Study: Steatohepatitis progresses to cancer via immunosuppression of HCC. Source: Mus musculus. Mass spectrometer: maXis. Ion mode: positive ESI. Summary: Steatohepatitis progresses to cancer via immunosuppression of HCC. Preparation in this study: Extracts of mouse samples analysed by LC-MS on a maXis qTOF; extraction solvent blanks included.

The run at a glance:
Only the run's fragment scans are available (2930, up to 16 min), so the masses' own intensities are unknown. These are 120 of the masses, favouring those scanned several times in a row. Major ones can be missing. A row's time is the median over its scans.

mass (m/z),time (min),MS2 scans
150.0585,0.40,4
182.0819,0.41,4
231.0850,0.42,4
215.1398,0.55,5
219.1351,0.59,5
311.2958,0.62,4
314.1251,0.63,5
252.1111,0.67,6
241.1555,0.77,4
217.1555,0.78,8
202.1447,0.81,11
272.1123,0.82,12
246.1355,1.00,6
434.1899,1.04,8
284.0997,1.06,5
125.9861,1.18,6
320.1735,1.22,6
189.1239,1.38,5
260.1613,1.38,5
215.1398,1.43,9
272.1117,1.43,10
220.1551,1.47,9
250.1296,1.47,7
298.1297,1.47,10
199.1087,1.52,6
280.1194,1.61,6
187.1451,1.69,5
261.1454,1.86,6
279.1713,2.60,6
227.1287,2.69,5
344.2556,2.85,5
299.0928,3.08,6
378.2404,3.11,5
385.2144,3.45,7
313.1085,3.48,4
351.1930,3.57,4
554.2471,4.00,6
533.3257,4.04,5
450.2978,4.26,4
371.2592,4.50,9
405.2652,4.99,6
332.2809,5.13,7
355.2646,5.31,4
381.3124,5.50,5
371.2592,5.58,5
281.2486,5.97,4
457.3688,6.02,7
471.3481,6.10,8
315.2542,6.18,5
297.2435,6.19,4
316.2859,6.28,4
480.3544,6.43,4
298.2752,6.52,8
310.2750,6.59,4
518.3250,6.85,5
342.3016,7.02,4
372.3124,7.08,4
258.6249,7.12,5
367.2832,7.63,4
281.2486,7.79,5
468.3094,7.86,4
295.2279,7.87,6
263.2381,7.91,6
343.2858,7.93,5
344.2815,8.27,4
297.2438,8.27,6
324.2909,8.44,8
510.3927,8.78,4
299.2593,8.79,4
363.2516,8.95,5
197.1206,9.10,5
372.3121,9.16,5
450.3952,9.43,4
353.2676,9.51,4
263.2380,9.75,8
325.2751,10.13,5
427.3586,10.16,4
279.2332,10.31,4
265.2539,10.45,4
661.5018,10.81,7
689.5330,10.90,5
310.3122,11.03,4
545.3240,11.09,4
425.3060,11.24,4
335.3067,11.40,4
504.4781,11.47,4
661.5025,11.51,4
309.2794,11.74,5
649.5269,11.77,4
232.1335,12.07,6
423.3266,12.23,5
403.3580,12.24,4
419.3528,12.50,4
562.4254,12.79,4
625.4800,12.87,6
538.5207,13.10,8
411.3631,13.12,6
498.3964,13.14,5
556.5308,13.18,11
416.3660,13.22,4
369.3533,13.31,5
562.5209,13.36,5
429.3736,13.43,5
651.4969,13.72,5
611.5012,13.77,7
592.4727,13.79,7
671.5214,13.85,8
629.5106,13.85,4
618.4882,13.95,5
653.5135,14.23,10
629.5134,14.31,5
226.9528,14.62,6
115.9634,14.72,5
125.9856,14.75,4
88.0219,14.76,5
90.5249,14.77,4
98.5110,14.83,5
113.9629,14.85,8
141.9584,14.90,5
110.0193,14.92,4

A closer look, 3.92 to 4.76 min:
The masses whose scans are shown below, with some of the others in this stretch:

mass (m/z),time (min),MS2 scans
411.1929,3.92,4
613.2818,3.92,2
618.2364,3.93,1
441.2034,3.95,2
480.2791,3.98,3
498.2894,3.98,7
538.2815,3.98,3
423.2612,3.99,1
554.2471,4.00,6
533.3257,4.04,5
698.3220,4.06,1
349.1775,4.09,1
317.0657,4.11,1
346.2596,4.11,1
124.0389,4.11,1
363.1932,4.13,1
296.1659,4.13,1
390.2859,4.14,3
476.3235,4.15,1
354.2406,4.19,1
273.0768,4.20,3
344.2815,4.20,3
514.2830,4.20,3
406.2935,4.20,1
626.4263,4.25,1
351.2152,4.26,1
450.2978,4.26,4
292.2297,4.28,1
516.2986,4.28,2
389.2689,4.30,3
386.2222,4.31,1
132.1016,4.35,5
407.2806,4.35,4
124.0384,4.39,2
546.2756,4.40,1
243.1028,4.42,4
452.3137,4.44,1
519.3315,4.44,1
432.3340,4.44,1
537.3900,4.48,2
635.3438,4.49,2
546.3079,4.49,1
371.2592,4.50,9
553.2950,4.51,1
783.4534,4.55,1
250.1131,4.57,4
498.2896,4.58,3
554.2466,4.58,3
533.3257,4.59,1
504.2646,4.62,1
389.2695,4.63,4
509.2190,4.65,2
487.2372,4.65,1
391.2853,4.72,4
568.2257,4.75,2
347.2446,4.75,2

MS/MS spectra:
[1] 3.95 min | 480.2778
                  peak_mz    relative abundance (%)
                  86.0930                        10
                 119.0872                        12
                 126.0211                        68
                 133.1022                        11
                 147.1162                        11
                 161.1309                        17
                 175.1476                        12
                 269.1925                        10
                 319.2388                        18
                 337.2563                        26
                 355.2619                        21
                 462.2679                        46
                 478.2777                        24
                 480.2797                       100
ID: Composition C26H42NO5S+; not identified further. Class: Steroids and steroid derivatives. May be an in-source fragment.
Fragment ions:
462.2679 = C26H40NO4S+ (loss of H2O)
355.2619 = C24H35O2+
337.2563 = C21H37OS+
269.1925 = C16H29OS+
175.1476 = C13H19+
147.1162 = C11H15+
126.0211 = C2H8NO3S+

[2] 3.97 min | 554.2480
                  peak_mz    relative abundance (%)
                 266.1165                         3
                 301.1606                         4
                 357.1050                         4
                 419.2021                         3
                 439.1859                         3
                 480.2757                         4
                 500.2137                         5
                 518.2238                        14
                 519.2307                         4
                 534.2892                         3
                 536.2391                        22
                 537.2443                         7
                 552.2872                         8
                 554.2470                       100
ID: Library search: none. No confident formula. Precursor loses 2 H2O to 518.2238, 3 H2O to 500.2137.

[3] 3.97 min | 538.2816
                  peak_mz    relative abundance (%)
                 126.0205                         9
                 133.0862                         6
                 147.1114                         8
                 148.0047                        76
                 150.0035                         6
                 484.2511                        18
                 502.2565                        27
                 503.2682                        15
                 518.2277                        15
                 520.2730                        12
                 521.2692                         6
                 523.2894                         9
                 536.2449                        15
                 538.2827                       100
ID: C26H45NNaO7S+; most likely C26H45NO7S as [M+Na]+. No structure assigned. Class: Steroids and steroid derivatives.
Fragment ions:
538.2827 = precursor
520.2730 = C26H43NNaO6S+ (loss of H2O)
150.0035 = C3H4NO6+
148.0047 = C2H7NNaO3S+
Ranked candidates for C26H45NO7S [M+Na]+:
taurohyocholic acid, CC(CCC(=O)NCCS(=O)(=O)O)C1CCC2C3C(O)C(O)C4CC(O)CCC4(C)C3CCC12C, p=0.14
CC(CCC(=O)NCCS(=O)(=O)O)C1CCC2C3CC(O)C4CC(O)CCC4(C)C3CC(O)C12C, p=0.04
not listed, p=0.82

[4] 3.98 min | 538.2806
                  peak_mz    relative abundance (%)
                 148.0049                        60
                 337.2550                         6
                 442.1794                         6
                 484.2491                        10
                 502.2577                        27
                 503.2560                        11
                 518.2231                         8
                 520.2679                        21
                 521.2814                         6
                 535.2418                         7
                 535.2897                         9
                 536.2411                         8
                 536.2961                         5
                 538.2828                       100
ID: C26H45NNaO7S+; most likely C26H45NO7S as [M+Na]+. No structure assigned.

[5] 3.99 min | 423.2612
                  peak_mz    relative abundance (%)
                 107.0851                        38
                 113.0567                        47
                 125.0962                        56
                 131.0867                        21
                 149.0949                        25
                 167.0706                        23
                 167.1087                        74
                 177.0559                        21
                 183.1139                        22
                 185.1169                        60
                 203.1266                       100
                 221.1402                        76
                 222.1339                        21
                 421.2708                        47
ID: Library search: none. No confident formula. Low-mass fragments fit 125.0962 C8H13O+, 107.0851 C8H11+.

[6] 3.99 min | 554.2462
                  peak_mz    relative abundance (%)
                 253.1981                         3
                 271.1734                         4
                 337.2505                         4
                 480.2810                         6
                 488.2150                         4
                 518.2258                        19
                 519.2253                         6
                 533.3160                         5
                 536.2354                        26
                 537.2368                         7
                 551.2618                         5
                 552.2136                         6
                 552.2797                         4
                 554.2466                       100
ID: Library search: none. No confident formula. Precursor loses H2O to 536.2354.

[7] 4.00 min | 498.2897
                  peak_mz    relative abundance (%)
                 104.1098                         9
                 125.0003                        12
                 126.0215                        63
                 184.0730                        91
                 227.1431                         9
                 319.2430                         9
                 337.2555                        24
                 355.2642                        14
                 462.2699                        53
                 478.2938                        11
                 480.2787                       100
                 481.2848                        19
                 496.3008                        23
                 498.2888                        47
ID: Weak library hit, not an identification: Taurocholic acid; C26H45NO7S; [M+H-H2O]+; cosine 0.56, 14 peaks. No confident formula. Precursor loses H2O to 480.2787.

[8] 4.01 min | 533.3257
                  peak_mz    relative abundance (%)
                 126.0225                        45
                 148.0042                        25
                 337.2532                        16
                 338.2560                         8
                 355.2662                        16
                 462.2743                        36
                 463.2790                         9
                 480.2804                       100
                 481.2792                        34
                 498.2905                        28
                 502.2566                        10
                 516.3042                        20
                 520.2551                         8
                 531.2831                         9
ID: Comes out with scan 3, and the two masses fit one molecule, C26H45NO7S, as [M+Na]+ there and [M+NH4]+ here. The ion is then C26H49N2O7S+.

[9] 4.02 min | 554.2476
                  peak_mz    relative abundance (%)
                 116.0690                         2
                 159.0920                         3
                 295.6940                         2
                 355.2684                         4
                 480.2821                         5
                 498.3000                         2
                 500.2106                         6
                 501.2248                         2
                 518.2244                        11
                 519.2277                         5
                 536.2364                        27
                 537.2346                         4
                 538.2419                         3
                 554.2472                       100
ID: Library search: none. Formula candidates: C30H34F2N3O5+ 0.17. Precursor loses H2O to 536.2364, 2 H2O to 518.2244.

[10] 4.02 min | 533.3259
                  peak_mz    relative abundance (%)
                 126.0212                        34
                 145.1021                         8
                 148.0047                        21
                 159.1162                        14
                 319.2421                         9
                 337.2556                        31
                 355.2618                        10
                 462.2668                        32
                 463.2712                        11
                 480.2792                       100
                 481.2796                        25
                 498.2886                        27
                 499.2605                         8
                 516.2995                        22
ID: Appears at about the same time as scan 3, and the two masses fit one molecule, C26H45NO7S, as [M+Na]+ there and [M+NH4]+ here. Tentatively Taurocholic acid, CC(CCC(=O)NCCS(=O)(=O)O)C1CCC2C3C(O)CC4CC(O)CCC4(C)C3CC(O)C12C or a related isomer (C26H45NO7S, [M+NH4]+). Class: Steroids and steroid derivatives.
Fragment ions:
516.2995 = C26H46NO7S+ (loss of NH3)
498.2886 = C26H44NO6S+ (loss of H2O + NH3)
480.2792 = C26H42NO5S+ (loss of 2 H2O + NH3)
462.2668 = C26H40NO4S+
355.2618 = C24H35O2+
337.2556 = C21H37OS+
159.1162 = C12H15+
145.1021 = C11H13+

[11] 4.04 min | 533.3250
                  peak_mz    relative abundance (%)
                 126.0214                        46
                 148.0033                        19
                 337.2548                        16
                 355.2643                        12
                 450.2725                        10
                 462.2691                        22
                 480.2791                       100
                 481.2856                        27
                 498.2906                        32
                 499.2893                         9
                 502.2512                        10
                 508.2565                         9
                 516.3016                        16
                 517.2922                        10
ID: Appears at about the same time as scan 3, and the two masses fit one molecule, C26H45NO7S, as [M+Na]+ there and [M+NH4]+ here. Tentatively taurohyocholic acid, CC(CCC(=O)NCCS(=O)(=O)O)C1CCC2C3C(O)C(O)C4CC(O)CCC4(C)C3CCC12C or a related isomer (C26H45NO7S, [M+NH4]+). Class: Steroids and steroid derivatives.
Fragment ions:
517.2922 = C25H45N2O7S+ (loss of CH4)
516.3016 = C26H46NO7S+ (loss of NH3)
498.2906 = C26H44NO6S+ (loss of H2O + NH3)
481.2856 = C26H43NO5S+•
480.2791 = C26H42NO5S+ (loss of 2 H2O + NH3)
462.2691 = C26H40NO4S+
337.2548 = C21H37OS+
126.0214 = C2H8NO3S+
Ranked candidates for C26H45NO7S [M+NH4]+:
taurohyocholic acid, CC(CCC(=O)NCCS(=O)(=O)O)C1CCC2C3C(O)C(O)C4CC(O)CCC4(C)C3CCC12C, p=0.14
not listed, p=0.86

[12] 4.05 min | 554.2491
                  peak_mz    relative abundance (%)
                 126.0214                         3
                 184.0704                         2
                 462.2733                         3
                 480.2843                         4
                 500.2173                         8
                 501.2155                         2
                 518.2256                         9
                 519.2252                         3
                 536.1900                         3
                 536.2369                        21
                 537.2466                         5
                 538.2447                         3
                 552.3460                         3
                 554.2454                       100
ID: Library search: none. Formula candidates: C29H36N3O8+ 0.08. Precursor loses H2O to 536.2369, 2 H2O to 518.2256, 3 H2O to 500.2173.

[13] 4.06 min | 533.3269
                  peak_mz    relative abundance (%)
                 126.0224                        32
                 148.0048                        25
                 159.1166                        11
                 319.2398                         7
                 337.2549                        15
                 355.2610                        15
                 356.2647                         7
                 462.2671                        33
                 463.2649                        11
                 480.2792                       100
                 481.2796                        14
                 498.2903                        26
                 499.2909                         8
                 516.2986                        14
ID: Elutes with scan 3, and together they fit one molecule, C26H45NO7S, as [M+Na]+ there and [M+NH4]+ here. Tentatively taurohyocholic acid, CC(CCC(=O)NCCS(=O)(=O)O)C1CCC2C3C(O)C(O)C4CC(O)CCC4(C)C3CCC12C or a related isomer (C26H45NO7S, [M+NH4]+). Class: Steroids and steroid derivatives.
Fragment ions:
516.2986 = C26H46NO7S+ (loss of NH3)
498.2903 = C26H44NO6S+ (loss of H2O + NH3)
480.2792 = C26H42NO5S+ (loss of 2 H2O + NH3)
463.2649 = C25H39N2O4S+
462.2671 = C26H40NO4S+
337.2549 = C21H37OS+
319.2398 = C16H35N2O2S+
159.1166 = C12H15+
126.0224 = C2H8NO3S+
Ranked candidates for C26H45NO7S [M+NH4]+:
taurohyocholic acid, CC(CCC(=O)NCCS(=O)(=O)O)C1CCC2C3C(O)C(O)C4CC(O)CCC4(C)C3CCC12C, p=0.14
not listed, p=0.86

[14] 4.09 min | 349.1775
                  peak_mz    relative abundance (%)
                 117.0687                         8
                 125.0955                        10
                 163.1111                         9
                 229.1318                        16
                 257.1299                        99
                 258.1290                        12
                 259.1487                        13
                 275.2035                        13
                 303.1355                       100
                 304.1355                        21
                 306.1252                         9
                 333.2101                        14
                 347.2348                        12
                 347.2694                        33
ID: Tentative composition C18H25N2O5+.

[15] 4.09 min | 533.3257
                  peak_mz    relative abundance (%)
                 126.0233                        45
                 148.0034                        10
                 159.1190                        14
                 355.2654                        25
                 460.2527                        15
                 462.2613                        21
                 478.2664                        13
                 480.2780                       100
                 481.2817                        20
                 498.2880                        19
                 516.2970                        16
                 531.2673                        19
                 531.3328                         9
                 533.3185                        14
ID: Appears at about the same time as scan 3, and the two masses fit one molecule, C26H45NO7S, as [M+Na]+ there and [M+NH4]+ here. Tentatively Taurocholic acid, CC(CCC(=O)NCCS(=O)(=O)O)C1CCC2C3C(O)CC4CC(O)CCC4(C)C3CC(O)C12C or a related isomer (C26H45NO7S, [M+NH4]+). Class: Steroids and steroid derivatives.
Fragment ions:
516.2970 = C26H46NO7S+ (loss of NH3)
498.2880 = C26H44NO6S+ (loss of H2O + NH3)
480.2780 = C26H42NO5S+ (loss of 2 H2O + NH3)
355.2654 = C21H39O2S+

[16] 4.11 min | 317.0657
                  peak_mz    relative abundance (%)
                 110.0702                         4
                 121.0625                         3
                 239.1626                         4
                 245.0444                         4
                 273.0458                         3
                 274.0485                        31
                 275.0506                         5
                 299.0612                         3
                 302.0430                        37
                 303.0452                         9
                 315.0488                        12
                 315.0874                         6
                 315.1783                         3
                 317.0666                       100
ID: Composition C16H13O7+; not identified further. Class: Flavonoids.
Fragment ions:
317.0666 = precursor
302.0430 = C15H10O7+•
274.0485 = C14H10O6+•
245.0444 = C13H9O5+ (loss of C3H4O2)

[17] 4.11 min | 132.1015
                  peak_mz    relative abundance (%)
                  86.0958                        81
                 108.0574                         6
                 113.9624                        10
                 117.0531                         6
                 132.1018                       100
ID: C6H14NO2+; most likely C6H13NO2 as [M+H]+. No structure assigned. Class: Carboxylic acids and derivatives. This scan alone may not settle the call.
Fragment ions:
132.1018 = precursor
86.0958 = C5H12N+ (loss of CH2O2)
Ranked candidates for C6H13NO2 [M+H]+:
Leucine, CC(C)CC(N)C(=O)O, p=0.40
Isoleucine, CCC(C)C(N)C(=O)O, p=0.09
not listed, p=0.51

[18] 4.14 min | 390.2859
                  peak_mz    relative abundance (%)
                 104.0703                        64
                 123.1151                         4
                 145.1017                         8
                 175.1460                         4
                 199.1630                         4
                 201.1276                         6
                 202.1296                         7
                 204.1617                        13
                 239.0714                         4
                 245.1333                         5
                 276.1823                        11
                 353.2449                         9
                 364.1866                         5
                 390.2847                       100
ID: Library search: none. Formula candidates: C20H40NO6+ 0.13. Low-mass fragments fit 145.1017 C11H13+, 104.0703 C4H10NO2+.

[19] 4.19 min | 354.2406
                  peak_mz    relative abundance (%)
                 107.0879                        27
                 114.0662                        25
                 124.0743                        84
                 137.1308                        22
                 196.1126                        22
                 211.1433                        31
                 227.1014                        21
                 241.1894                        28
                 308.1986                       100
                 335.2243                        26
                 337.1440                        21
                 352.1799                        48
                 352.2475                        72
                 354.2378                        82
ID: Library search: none. No confident formula. Precursor loses C2H6O to 308.1986.

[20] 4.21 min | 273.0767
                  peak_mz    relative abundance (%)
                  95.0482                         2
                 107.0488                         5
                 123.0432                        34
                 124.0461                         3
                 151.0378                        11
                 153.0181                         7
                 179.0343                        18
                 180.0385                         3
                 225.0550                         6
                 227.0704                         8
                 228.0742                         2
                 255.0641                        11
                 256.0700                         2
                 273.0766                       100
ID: [M+H]+ of C15H12O5; best candidate, uncertain: BIDD:ER0071, O=C1c2c(O)cc(O)cc2OCC1c1ccc(O)cc1. Class: Isoflavonoids.
Fragment ions:
273.0766 = precursor
255.0641 = C15H11O4+ (loss of H2O)
227.0704 = C14H11O3+ (loss of CH2O2)
225.0550 = C14H9O3+ (loss of CH4O2)
179.0343 = C9H7O4+ (loss of C6H6O)
153.0181 = C7H5O4+
123.0432 = C7H7O2+
107.0488 = C7H7O+
95.0482 = C6H7O+
Ranked candidates for C15H12O5 [M+H]+:
BIDD:ER0071, O=C1c2c(O)cc(O)cc2OCC1c1ccc(O)cc1, p=0.51
6-Hydroxydihydrodaidzein, O=C1c2cc(O)c(O)cc2OCC1c1ccc(O)cc1, p=0.18
8-Hydroxydihydrodaidzein, O=C1c2ccc(O)c(O)c2OCC1c1ccc(O)cc1, p=0.05
7,8-dihydroxy-3-(4-hydroxyphenyl)-3,4-dihydrochromen-2-one, O=C1Oc2c(ccc(O)c2O)CC1c1ccc(O)cc1, p=0.04
not listed, p=0.22

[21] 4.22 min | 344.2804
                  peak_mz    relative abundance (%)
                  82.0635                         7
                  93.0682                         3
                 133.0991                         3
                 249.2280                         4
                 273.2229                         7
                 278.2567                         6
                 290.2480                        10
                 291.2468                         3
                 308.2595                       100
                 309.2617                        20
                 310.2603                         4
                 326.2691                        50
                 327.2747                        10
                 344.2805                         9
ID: Composition C19H38NO4+; not identified further. This scan alone may not settle the call.
Fragment ions:
344.2805 = precursor
326.2691 = C19H36NO3+ (loss of H2O)
308.2595 = C19H34NO2+ (loss of 2 H2O)
290.2480 = C19H32NO+ (loss of 3 H2O)

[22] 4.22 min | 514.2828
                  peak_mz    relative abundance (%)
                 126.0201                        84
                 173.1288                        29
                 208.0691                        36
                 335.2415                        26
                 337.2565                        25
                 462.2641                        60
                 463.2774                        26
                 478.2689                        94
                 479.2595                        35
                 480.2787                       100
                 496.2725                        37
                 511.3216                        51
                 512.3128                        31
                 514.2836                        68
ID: Tentative composition C26H44NO7S+.

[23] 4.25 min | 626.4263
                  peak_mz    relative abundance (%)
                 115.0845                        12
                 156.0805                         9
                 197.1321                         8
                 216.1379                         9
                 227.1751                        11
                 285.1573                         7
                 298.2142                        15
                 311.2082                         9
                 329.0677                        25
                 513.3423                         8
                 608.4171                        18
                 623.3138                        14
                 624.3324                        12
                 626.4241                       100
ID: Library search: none. No confident formula. Low-mass fragments fit 156.0805 C11H10N+.

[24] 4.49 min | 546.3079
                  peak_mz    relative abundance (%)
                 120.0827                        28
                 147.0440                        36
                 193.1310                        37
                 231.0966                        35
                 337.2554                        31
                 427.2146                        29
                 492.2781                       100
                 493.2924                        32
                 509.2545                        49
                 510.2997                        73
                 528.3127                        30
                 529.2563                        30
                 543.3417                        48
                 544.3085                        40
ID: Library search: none. No confident formula.

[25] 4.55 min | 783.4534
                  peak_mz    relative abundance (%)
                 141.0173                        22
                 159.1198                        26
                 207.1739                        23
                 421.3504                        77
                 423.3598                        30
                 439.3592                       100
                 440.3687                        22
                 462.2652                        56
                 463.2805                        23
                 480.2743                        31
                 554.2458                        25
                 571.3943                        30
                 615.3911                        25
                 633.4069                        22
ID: Tentative composition C41H67O14+. This scan alone may not settle the call.
Fragment ions:
633.4069 = C29H61O14+
480.2743 = C26H40O8+•
439.3592 = C30H47O2+
423.3598 = C30H47O+
421.3504 = C23H49O6+
207.1739 = C14H23O+
141.0173 = C6H5O4+

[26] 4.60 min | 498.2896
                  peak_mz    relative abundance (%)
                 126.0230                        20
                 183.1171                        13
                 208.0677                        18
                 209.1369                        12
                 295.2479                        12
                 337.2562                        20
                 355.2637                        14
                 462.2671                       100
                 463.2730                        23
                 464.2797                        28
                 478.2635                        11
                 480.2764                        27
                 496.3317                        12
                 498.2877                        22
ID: Composition C26H44NO6S+; not identified further. Class: Steroids and steroid derivatives.
Fragment ions:
498.2877 = precursor
480.2764 = C26H42NO5S+ (loss of H2O)
462.2671 = C26H40NO4S+ (loss of 2 H2O)
355.2637 = C24H35O2+
337.2562 = C21H37OS+
209.1369 = C13H21S+
183.1171 = C14H15+

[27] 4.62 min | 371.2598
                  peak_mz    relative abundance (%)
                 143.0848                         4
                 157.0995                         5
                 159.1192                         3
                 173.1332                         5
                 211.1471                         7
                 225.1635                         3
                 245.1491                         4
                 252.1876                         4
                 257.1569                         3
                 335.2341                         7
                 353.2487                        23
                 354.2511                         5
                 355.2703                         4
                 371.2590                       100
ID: Composition C24H35O3+; not identified further.
Fragment ions:
371.2590 = precursor
353.2487 = C24H33O2+ (loss of H2O)
252.1876 = C19H24+•
225.1635 = C17H21+
211.1471 = C16H19+
173.1332 = C13H17+
143.0848 = C11H11+

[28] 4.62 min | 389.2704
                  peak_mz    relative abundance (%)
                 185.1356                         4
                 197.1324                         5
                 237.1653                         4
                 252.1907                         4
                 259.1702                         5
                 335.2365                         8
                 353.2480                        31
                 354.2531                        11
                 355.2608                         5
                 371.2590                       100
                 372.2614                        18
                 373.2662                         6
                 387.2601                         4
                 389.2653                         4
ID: Composition C24H37O4+; not identified further. Class: Steroids and steroid derivatives.
Fragment ions:
371.2590 = C24H35O3+ (loss of H2O)
353.2480 = C24H33O2+ (loss of 2 H2O)
335.2365 = C24H31O+ (loss of 3 H2O)
259.1702 = C17H23O2+
197.1324 = C15H17+
Ranked candidates:
3beta-Hydroxy-11-oxo-5beta-chol-8-en-24-oic Acid, CC(CCC(=O)O)C1CCC2C3=C(C(=O)CC21C)C1(C)CCC(O)CC1CC3 as [M+H]+, p=0.04
3,12-Diketocholanic acid, CC(CCC(=O)O)C1CCC2C3CCC4CC(=O)CCC4(C)C3CC(=O)C12C as [M+H]+, p=0.04
3beta,7alpha,12alpha-Trihydroxychol-5-en-24-oic Acid, CC(CCC(=O)O)C1CCC2C3C(O)C=C4CC(O)CCC4(C)C3CC(O)C12C as [M+H-H2O]+, p=0.03
not listed, p=0.89

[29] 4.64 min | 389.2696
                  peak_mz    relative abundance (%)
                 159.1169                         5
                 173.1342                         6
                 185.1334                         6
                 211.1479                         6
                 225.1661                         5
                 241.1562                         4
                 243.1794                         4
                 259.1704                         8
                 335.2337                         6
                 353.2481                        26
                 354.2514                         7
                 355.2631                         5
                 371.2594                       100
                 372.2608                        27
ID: Composition C24H37O4+; not identified further. Class: Steroids and steroid derivatives.
Fragment ions:
371.2594 = C24H35O3+ (loss of H2O)
353.2481 = C24H33O2+ (loss of 2 H2O)
259.1704 = C17H23O2+
211.1479 = C16H19+
185.1334 = C14H17+
159.1169 = C12H15+
Ranked candidates:
3beta-Hydroxy-11-oxo-5beta-chol-8-en-24-oic Acid, CC(CCC(=O)O)C1CCC2C3=C(C(=O)CC21C)C1(C)CCC(O)CC1CC3 as [M+H]+, p=0.04
3,12-Diketocholanic acid, CC(CCC(=O)O)C1CCC2C3CCC4CC(=O)CCC4(C)C3CC(=O)C12C as [M+H]+, p=0.04
3beta,7alpha,12alpha-Trihydroxychol-5-en-24-oic Acid, CC(CCC(=O)O)C1CCC2C3C(O)C=C4CC(O)CCC4(C)C3CC(O)C12C as [M+H-H2O]+, p=0.03
not listed, p=0.89

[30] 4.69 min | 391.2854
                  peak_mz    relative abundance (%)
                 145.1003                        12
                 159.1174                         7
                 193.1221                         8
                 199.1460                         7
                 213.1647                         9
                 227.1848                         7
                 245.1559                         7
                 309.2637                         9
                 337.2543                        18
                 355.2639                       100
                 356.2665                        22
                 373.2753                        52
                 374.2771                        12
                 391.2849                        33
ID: Composition C24H39O4+; not identified further.
Fragment ions:
391.2849 = precursor
373.2753 = C24H37O3+ (loss of H2O)
355.2639 = C24H35O2+ (loss of 2 H2O)
337.2543 = C24H33O+ (loss of 3 H2O)
213.1647 = C16H21+
193.1221 = C12H17O2+
159.1174 = C12H15+
145.1003 = C11H13+

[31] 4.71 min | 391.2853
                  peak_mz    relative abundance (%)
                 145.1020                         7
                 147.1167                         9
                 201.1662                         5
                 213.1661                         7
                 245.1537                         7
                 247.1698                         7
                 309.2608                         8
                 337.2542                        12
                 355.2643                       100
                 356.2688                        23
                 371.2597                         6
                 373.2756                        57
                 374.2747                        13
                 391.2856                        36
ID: Composition C24H39O4+; not identified further. Class: Steroids and steroid derivatives.
Fragment ions:
391.2856 = precursor
373.2756 = C24H37O3+ (loss of H2O)
355.2643 = C24H35O2+ (loss of 2 H2O)
337.2542 = C24H33O+ (loss of 3 H2O)
247.1698 = C16H23O2+
245.1537 = C16H21O2+
147.1167 = C11H15+
145.1020 = C11H13+

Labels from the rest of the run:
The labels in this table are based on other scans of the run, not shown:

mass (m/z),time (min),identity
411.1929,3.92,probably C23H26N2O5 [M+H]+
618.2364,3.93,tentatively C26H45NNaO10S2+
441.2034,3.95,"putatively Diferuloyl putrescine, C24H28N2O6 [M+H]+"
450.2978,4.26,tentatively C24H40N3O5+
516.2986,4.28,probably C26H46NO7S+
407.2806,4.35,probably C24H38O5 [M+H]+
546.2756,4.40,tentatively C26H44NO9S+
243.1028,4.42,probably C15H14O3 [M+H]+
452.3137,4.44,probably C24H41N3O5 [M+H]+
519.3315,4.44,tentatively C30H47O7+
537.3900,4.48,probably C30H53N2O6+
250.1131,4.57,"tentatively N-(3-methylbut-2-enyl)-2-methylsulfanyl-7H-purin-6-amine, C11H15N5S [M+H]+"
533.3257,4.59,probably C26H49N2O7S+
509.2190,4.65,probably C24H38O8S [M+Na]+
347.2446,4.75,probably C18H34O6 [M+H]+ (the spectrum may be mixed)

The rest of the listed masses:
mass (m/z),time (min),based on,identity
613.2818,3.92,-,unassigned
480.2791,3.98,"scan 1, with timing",probably [M+H-2H2O]+ of the molecule that gives 533.3257 (tentatively Taurocholic acid or an isomer)
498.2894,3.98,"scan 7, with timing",probably [M+H-H2O]+ of the molecule that gives 533.3257 (tentatively Taurocholic acid or an isomer)
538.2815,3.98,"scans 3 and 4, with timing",probably [M+Na]+ of the molecule that gives 533.3257 (tentatively Taurocholic acid or an isomer)
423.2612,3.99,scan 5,unassigned
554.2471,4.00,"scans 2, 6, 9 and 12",unassigned
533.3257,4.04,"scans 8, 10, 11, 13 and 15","tentatively Taurocholic acid or an isomer, C26H45NO7S [M+NH4]+"
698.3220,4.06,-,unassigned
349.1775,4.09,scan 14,tentatively C18H25N2O5+
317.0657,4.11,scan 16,C16H13O7+
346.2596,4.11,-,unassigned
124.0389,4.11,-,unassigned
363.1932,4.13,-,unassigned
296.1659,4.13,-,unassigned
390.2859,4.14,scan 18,unassigned
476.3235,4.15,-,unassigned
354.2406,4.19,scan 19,unassigned
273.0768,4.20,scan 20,"tentatively BIDD:ER0071, C15H12O5 [M+H]+"
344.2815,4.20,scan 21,probably C19H38NO4+
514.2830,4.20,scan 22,tentatively C26H44NO7S+
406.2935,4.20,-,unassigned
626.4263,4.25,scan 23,unassigned
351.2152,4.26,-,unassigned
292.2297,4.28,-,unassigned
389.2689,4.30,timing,probably [M+H-H2O]+ of the molecule that gives 407.2806 (C24H38O5)
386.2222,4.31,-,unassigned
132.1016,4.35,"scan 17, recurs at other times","probably C6H13NO2 [M+H]+ (perhaps background, or a peak's tail)"
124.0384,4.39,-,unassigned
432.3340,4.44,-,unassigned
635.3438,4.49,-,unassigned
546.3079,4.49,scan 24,unassigned
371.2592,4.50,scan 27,C24H35O3+
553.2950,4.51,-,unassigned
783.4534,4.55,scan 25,tentatively C41H67O14+
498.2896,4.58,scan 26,C26H44NO6S+
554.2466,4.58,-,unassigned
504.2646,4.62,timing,probably [M+NH4]+ of the molecule that gives 509.2190 (C24H38O8S)
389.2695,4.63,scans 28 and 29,C24H37O4+
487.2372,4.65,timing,probably [M+H]+ of the molecule that gives 509.2190 (C24H38O8S)
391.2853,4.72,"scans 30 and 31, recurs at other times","C24H39O4+ (perhaps background, or a peak's tail)"
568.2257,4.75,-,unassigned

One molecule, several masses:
- At 4.04 min, 4 masses probably come from one molecule, tentatively Taurocholic acid or an isomer (C26H45NO7S): 533.3257 [M+NH4]+, 538.2815 [M+Na]+, 498.2894 [M+H-H2O]+ and 480.2791 [M+H-2H2O]+.
- At 4.35 min, 2 masses probably come from one molecule, C24H38O5: 407.2806 [M+H]+ and 389.2689 [M+H-H2O]+.
- At 4.65 min, 3 masses probably come from one molecule, C24H38O8S: 509.2190 [M+Na]+, 487.2372 [M+H]+ and 504.2646 [M+NH4]+.